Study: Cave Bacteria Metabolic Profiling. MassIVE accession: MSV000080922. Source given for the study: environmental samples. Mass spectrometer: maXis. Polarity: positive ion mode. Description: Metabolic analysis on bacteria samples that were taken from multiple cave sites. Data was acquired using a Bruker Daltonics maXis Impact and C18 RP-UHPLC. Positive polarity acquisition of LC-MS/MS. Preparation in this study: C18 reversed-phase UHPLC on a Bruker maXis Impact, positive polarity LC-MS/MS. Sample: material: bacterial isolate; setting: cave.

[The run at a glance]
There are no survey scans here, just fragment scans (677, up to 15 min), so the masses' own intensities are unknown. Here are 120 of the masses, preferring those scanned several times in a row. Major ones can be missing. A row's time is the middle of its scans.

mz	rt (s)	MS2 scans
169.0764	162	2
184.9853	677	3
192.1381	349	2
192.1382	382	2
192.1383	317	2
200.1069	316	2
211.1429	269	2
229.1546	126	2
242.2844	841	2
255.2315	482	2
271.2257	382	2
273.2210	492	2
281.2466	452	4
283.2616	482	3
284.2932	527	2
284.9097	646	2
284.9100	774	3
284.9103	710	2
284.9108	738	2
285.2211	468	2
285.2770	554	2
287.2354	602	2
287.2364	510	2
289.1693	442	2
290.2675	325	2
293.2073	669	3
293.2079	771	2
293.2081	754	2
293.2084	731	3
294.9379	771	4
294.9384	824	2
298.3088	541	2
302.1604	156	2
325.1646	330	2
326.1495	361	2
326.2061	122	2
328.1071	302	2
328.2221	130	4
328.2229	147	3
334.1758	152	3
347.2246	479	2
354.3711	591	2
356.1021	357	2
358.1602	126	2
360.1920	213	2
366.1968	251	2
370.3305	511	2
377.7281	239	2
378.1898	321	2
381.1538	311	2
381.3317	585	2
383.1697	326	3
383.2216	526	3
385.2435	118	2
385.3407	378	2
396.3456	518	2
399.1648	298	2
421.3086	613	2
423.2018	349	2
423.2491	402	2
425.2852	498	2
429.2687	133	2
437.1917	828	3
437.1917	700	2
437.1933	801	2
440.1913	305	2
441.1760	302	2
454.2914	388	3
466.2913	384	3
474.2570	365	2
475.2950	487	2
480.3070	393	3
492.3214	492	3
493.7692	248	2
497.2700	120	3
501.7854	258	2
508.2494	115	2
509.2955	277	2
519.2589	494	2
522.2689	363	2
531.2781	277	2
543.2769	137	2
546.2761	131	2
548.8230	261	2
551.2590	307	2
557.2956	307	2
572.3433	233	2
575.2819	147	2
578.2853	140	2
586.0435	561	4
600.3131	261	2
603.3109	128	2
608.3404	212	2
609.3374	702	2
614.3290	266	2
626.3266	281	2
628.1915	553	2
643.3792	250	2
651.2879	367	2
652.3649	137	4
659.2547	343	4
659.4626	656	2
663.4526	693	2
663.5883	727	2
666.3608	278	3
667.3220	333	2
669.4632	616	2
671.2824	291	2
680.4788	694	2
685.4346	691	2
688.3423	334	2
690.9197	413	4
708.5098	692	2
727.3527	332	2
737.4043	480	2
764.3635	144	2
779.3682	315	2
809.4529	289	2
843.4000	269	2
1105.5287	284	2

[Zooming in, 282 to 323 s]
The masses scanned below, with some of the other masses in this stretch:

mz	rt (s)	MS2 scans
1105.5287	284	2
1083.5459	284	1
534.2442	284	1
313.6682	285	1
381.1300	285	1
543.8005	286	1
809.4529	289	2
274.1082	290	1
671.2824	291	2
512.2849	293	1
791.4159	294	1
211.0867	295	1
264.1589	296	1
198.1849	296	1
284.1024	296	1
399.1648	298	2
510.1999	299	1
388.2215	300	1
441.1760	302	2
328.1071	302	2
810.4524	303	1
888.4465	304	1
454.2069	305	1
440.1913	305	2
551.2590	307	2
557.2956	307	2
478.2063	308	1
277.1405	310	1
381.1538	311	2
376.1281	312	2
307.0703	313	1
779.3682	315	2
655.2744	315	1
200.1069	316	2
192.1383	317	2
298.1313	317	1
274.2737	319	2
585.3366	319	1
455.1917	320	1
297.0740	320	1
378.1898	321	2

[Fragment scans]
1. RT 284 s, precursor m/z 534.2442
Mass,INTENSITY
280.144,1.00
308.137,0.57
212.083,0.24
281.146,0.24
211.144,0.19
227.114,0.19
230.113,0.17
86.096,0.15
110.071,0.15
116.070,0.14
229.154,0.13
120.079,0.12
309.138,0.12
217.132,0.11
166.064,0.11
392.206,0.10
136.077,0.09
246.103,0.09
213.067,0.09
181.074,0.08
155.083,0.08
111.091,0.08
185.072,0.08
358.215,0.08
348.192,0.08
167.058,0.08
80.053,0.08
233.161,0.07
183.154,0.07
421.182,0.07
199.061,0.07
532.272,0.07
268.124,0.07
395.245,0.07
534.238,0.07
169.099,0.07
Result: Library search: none. No formula scored well. By mass alone: 116.070 C5H10NO2+, 86.096 C5H12N+. Commonly read as 86.096 (leucine or isoleucine immonium), though other structures fit.

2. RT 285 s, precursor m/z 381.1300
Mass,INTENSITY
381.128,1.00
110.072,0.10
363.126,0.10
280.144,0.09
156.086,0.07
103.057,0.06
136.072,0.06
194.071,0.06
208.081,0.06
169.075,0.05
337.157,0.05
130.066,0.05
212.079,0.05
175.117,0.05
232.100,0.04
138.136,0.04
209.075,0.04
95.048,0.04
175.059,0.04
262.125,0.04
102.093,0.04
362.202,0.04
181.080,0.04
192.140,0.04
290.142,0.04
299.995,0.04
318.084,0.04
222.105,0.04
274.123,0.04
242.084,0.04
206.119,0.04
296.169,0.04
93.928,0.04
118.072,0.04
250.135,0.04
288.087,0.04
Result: Composition C20H22NaO6+; not identified further. This ion alone may not settle the call.

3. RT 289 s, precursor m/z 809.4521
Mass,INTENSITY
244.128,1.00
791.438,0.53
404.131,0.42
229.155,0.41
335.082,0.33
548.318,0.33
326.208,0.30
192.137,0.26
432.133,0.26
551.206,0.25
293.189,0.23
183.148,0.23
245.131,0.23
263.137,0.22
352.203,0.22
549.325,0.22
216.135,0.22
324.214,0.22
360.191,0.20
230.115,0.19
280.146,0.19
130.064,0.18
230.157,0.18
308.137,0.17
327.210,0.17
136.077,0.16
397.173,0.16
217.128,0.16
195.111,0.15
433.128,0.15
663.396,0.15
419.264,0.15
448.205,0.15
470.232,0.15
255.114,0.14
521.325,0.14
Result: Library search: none. No formula scored well. Mass differences fit H2O to 791.438, C6H10O4 to 663.396.

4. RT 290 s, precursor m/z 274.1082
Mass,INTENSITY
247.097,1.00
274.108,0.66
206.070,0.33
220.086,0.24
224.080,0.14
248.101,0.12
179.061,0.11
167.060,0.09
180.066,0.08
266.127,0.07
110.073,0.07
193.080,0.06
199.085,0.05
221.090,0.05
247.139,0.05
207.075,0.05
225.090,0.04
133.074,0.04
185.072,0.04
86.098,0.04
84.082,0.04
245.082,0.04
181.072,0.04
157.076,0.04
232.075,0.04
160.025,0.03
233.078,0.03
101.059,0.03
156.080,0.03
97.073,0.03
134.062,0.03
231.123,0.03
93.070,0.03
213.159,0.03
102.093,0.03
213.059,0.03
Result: C16H12N5+; most likely C16H11N5 as [M+H]+. No structure assigned.
Possible structures for C16H11N5 [M+H]+ (probability):
Cc1cc(-n2ccnc2)n2c(nc3ccccc32)c1C#N: 0.14
not listed: 0.86
Fragment ions:
167.060 C11H7N2+
179.061 C12H7N2+ loss of C4H5N3
206.070 C13H8N3+ loss of C3H4N2
220.086 C14H10N3+ loss of C2H2N2
245.082 C15H9N4+ loss of CH3N
247.097 C15H11N4+ loss of HCN
274.108 C16H12N5+ precursor

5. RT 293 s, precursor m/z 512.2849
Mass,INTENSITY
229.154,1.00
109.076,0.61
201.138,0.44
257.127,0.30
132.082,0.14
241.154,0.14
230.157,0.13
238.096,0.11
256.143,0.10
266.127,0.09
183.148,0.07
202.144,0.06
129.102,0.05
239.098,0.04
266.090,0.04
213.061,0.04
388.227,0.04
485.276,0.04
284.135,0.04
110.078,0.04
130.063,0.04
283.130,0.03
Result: C27H38N5O5+; most likely C27H37N5O5 as [M+H]+. No structure assigned.
Fragment ions:
109.076 C6H9N2+
129.102 C6H13N2O+
132.082 C9H10N+
201.138 C13H17N2+
229.154 C11H21N2O3+
241.154 C12H21N2O3+

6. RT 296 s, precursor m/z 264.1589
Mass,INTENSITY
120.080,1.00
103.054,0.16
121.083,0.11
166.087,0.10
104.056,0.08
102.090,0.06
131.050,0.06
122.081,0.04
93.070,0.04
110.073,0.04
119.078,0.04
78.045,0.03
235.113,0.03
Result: Tentatively 2-(4-methylpentanoylamino)-3-phenylpropanoic acid, CC(C)CCC(=O)NC(Cc1ccccc1)C(=O)O or a related isomer (C15H21NO3, [M+H]+). Class: Carboxylic acids and derivatives.
Fragment ions:
93.070 C7H9+
102.090 C5H12NO+
103.054 C8H7+
120.080 C8H10N+
122.081 C4H12NO3+
131.050 C9H7O+
166.087 C9H12NO2+ loss of C6H10O

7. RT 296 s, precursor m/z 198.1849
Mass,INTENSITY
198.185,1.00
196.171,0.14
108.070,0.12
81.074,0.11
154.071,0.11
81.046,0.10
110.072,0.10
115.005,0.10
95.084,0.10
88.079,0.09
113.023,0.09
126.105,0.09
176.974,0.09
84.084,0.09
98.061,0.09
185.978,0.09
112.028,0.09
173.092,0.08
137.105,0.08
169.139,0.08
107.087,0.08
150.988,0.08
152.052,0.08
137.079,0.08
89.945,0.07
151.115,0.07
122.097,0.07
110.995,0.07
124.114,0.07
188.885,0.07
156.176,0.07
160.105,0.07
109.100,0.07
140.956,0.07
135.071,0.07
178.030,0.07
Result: Tentative composition C12H24NO+.

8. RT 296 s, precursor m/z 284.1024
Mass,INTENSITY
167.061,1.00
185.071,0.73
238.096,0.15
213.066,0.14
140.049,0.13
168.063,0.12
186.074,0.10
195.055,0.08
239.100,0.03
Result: Tentatively 2-(9H-pyrido[3,4-b]indole-3-carbonylamino)propanoic acid, CC(NC(=O)c1cc2c(cn1)[nH]c1ccccc12)C(=O)O (C15H13N3O3, [M+H]+). Class: Indoles and derivatives.
Possible structures for C15H13N3O3 [M+H]+ (probability):
2-(9H-pyrido[3,4-b]indole-3-carbonylamino)propanoic acid, CC(NC(=O)c1cc2c(cn1)[nH]c1ccccc12)C(=O)O: 0.51
CC(NC(=O)c1nccc2c1[nH]c1ccccc12)C(=O)O (in silico): 0.08
not listed: 0.41
Fragment ions:
140.049 C10H6N+
167.061 C11H7N2+
185.071 C11H9N2O+ loss of C4H5NO2
195.055 C12H7N2O+ loss of C3H7NO2
213.066 C12H9N2O2+ loss of C3H5NO
238.096 C14H12N3O+ loss of CH2O2

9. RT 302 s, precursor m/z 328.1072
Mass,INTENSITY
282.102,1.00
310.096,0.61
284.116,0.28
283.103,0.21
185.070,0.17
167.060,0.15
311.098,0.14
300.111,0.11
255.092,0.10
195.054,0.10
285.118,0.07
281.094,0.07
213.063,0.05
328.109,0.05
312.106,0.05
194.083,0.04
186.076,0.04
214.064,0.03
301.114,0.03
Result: C20H14N3O2+; most likely C20H13N3O2 as [M+H]+. No structure assigned.
Possible structures for C20H13N3O2 [M+H]+ (probability):
1-(1H-indol-3-yl)-9H-pyrido[3,4-b]indole-3-carboxylic acid, O=C(O)c1cc2c([nH]c3ccccc32)c(-c2c[nH]c3ccccc23)n1: 0.45
Bisindolylmaleimide, O=C1N=C(O)C(c2c[nH]c3ccccc23)=C1c1c[nH]c2ccccc12: 0.03
not listed: 0.52
Fragment ions:
167.060 C11H7N2+
185.070 C11H9N2O+
195.054 C12H7N2O+
255.092 C18H11N2+ loss of C2H3NO2
282.102 C19H12N3+ loss of CH2O2
284.116 C19H14N3+ loss of CO2
300.111 C19H14N3O+ loss of CO
310.096 C20H12N3O+ loss of H2O
328.109 C20H14N3O2+ precursor

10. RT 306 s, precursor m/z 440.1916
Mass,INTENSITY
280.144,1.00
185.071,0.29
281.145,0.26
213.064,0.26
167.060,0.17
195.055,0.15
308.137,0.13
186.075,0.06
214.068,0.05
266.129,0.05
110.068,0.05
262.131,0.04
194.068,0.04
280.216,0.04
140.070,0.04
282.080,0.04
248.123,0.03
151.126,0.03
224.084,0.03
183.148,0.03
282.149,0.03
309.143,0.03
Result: C22H26N5O5+; most likely C22H25N5O5 as [M+H]+. No structure assigned.
Possible structures for C22H25N5O5 [M+H]+ (probability):
CC(C)CC(NC(=O)c1cc2c(cn1)[nH]c1ccccc12)C(=O)NC(CC(N)=O)C(=O)O (in silico): 0.18
not listed: 0.82
Fragment ions:
167.060 C11H7N2+
185.071 C11H9N2O+
195.055 C12H7N2O+
266.129 C16H16N3O+

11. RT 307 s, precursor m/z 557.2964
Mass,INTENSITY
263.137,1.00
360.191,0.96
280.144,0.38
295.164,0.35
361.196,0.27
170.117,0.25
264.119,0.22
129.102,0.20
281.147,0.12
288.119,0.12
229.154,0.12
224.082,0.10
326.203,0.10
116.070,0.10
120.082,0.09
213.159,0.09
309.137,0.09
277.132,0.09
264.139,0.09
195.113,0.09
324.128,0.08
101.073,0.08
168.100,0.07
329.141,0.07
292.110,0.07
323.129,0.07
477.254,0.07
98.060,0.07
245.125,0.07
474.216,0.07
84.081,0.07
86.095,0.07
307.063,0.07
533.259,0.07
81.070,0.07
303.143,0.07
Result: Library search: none. No formula scored well. By mass alone: 116.070 C5H10NO2+, 101.073 C4H9N2O+, 86.095 C5H12N+, 84.081 C5H10N+.

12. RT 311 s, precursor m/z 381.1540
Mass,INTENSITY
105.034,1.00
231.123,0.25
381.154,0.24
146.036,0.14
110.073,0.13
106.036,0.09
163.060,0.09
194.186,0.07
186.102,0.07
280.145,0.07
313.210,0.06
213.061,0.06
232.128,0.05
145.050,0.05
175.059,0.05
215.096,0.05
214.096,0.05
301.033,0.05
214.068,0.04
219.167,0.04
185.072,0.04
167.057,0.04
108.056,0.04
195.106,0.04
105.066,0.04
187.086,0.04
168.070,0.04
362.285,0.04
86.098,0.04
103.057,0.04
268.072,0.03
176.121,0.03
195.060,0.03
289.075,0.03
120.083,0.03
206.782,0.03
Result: Tentative composition C17H26NaO8+. The call may need more than this one scan.
Fragment ions:
105.034 C7H5O+
145.050 C6H9O4+
163.060 C6H11O5+
167.057 C5H11O6+
213.061 C6H13O8+
381.154 C17H26NaO8+ precursor

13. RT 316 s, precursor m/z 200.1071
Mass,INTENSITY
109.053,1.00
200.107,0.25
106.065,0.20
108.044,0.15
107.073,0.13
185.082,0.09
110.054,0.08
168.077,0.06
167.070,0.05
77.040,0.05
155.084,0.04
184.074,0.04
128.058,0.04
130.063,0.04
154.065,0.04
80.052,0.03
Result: Tentatively 3-(4-methylanilino)phenol, Cc1ccc(Nc2cccc(O)c2)cc1 or a related isomer (C13H13NO, [M+H]+). Class: Benzene and substituted derivatives.
Fragment ions:
77.040 C6H5+
106.065 C7H8N+ loss of C6H6O
108.044 C6H6NO+ loss of C7H8
155.084 C12H11+ loss of CH3NO
200.107 C13H14NO+ precursor

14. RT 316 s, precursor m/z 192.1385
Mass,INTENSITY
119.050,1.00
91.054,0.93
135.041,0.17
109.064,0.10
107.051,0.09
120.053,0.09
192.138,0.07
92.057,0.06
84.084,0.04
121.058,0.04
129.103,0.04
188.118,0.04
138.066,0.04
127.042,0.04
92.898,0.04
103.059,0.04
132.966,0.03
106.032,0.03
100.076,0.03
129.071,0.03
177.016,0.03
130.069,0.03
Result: Composition C12H18NO+; not identified further. Class: Benzene and substituted derivatives. A better scan would help confirm this.
Fragment ions:
91.054 C7H7+
107.051 C7H7O+ loss of C5H11N
109.064 C7H9O+ loss of C5H9N
119.050 C8H7O+ loss of C4H11N
192.138 C12H18NO+ precursor

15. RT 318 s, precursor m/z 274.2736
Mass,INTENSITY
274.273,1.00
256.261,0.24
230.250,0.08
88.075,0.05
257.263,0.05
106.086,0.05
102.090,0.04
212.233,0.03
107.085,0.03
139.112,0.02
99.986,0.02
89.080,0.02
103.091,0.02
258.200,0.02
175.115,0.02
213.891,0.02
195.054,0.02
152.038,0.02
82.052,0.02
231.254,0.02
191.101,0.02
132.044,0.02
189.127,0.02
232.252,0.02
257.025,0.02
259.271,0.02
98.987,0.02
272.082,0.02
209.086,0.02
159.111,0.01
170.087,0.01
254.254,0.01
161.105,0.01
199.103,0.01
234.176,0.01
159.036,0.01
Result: Tentative composition C16H36NO2+.
Possible structures (probability):
Palmitic acid, CCCCCCCCCCCCCCCC(=O)O as [M+NH4]+: 0.24
Lauryldiethanolamine, CCCCCCCCCCCCN(CCO)CCO as [M+H]+: 0.12
not listed: 0.64
Fragment ions:
88.075 C4H10NO+
102.090 C5H12NO+
106.086 C4H12NO2+
107.085 C8H11+
139.112 C9H15O+
230.250 C14H32NO+ loss of C2H4O
256.261 C16H34NO+ loss of H2O
274.273 C16H36NO2+ precursor

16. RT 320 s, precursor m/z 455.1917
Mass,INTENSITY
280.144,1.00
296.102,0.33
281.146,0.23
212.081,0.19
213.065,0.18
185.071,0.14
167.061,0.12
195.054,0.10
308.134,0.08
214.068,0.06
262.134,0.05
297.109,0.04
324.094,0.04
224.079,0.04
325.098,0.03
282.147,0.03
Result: Tentative composition C23H27N4O6+.
Fragment ions:
167.061 C11H7N2+
185.071 C11H9N2O+
195.054 C12H7N2O+
212.081 C12H10N3O+
213.065 C12H9N2O2+
262.134 C17H16N3+
280.144 C17H18N3O+
296.102 C16H14N3O3+

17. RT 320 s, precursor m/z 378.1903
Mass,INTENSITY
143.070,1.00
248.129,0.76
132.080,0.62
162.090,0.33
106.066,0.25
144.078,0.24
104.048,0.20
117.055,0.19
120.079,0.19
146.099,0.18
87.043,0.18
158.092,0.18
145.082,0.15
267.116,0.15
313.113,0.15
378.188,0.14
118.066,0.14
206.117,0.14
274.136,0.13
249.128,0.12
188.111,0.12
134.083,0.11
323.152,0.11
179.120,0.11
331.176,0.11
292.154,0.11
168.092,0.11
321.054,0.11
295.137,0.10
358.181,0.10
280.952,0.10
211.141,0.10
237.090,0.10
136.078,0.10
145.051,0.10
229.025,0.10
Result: C20H28NO6+; most likely C20H27NO6 as [M+H]+. No structure assigned.
Possible structures for C20H27NO6 [M+H]+ (probability):
C=C(C)C(=O)OCC(O)CN(CC(O)COC(=O)C(=C)C)c1ccccc1: 0.39
not listed: 0.61
Fragment ions:
87.043 C4H7O2+
104.048 C7H6N+
106.066 C7H8N+
117.055 C5H9O3+
118.066 C8H8N+
132.080 C9H10N+
143.070 C7H11O3+
145.051 C6H9O4+
162.090 C10H12NO+
206.117 C12H16NO2+
248.129 C14H18NO3+
249.128 C18H17O+
292.154 C16H22NO4+ loss of C4H6O2
295.137 C19H19O3+
378.188 C20H28NO6+ precursor

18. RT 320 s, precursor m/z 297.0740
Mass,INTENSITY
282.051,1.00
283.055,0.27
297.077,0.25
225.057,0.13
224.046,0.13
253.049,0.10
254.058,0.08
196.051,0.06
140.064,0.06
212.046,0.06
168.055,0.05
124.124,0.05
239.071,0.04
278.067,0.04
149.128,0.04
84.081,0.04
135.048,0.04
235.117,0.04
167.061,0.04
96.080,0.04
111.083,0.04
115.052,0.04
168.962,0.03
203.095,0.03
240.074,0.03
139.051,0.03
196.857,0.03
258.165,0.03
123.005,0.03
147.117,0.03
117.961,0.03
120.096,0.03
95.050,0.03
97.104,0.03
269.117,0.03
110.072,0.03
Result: C17H13O5+; most likely C17H12O5 as [M+H]+. No structure assigned.
Fragment ions:
225.057 C14H9O3+ loss of C3H4O2
239.071 C15H11O3+ loss of C2H2O2
253.049 C15H9O4+ loss of C2H4O
297.077 C17H13O5+ precursor

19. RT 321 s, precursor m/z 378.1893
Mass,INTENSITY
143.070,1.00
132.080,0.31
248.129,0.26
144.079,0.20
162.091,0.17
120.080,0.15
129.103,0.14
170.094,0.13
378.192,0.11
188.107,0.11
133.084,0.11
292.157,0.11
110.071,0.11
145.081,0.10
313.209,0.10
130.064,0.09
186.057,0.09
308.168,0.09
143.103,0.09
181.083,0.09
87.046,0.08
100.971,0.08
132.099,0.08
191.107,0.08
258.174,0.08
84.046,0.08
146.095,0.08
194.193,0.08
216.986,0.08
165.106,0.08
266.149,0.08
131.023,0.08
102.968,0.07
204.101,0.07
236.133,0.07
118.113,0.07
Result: Tentative composition C20H28NO6+.
Possible structures for C20H27NO6 [M+H]+ (probability):
C=C(C)C(=O)OCC(O)CN(CC(O)COC(=O)C(=C)C)c1ccccc1: 0.22
not listed: 0.78
Fragment ions:
84.046 C4H6NO+
120.080 C8H10N+
130.064 C9H8N+
132.080 C9H10N+
143.070 C7H11O3+
144.079 C10H10N+
162.091 C10H12NO+
186.057 C11H8NO2+
188.107 C12H14NO+
191.107 C12H15O2+
204.101 C12H14NO2+
248.129 C14H18NO3+
292.157 C16H22NO4+ loss of C4H6O2
378.192 C20H28NO6+ precursor

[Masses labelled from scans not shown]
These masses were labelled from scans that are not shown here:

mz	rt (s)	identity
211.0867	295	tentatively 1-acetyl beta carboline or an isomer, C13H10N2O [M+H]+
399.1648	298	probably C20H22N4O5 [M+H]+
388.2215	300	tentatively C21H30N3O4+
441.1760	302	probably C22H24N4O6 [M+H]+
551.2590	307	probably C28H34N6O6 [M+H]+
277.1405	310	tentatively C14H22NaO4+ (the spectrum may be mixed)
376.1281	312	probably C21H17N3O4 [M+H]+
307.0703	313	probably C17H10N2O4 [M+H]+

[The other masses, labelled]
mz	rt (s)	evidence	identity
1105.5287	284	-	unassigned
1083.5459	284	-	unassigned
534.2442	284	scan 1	unassigned
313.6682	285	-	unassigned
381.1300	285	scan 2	probably C20H22NaO6+
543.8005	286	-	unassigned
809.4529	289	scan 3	unassigned
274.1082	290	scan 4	probably C16H11N5 [M+H]+
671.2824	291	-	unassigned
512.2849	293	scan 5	probably C27H37N5O5 [M+H]+
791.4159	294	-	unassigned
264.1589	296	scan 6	tentatively 2-(4-methylpentanoylamino)-3-phenylpropanoic acid or an isomer, C15H21NO3 [M+H]+
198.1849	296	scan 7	tentatively C12H24NO+
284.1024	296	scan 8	tentatively 2-(9H-pyrido[3,4-b]indole-3-carbonylamino)propanoic acid, C15H13N3O3 [M+H]+
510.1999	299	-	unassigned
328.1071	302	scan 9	probably C20H13N3O2 [M+H]+
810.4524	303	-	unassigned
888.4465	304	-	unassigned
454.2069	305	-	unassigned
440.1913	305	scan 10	probably C22H25N5O5 [M+H]+
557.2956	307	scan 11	unassigned
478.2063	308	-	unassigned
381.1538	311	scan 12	tentatively C17H26NaO8+
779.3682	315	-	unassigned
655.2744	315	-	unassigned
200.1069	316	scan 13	tentatively 3-(4-methylanilino)phenol or an isomer, C13H13NO [M+H]+
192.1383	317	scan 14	probably C12H18NO+
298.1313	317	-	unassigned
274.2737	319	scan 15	tentatively C16H36NO2+
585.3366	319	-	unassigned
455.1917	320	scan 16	tentatively C23H27N4O6+
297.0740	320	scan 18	probably C17H12O5 [M+H]+
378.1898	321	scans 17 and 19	probably C20H27NO6 [M+H]+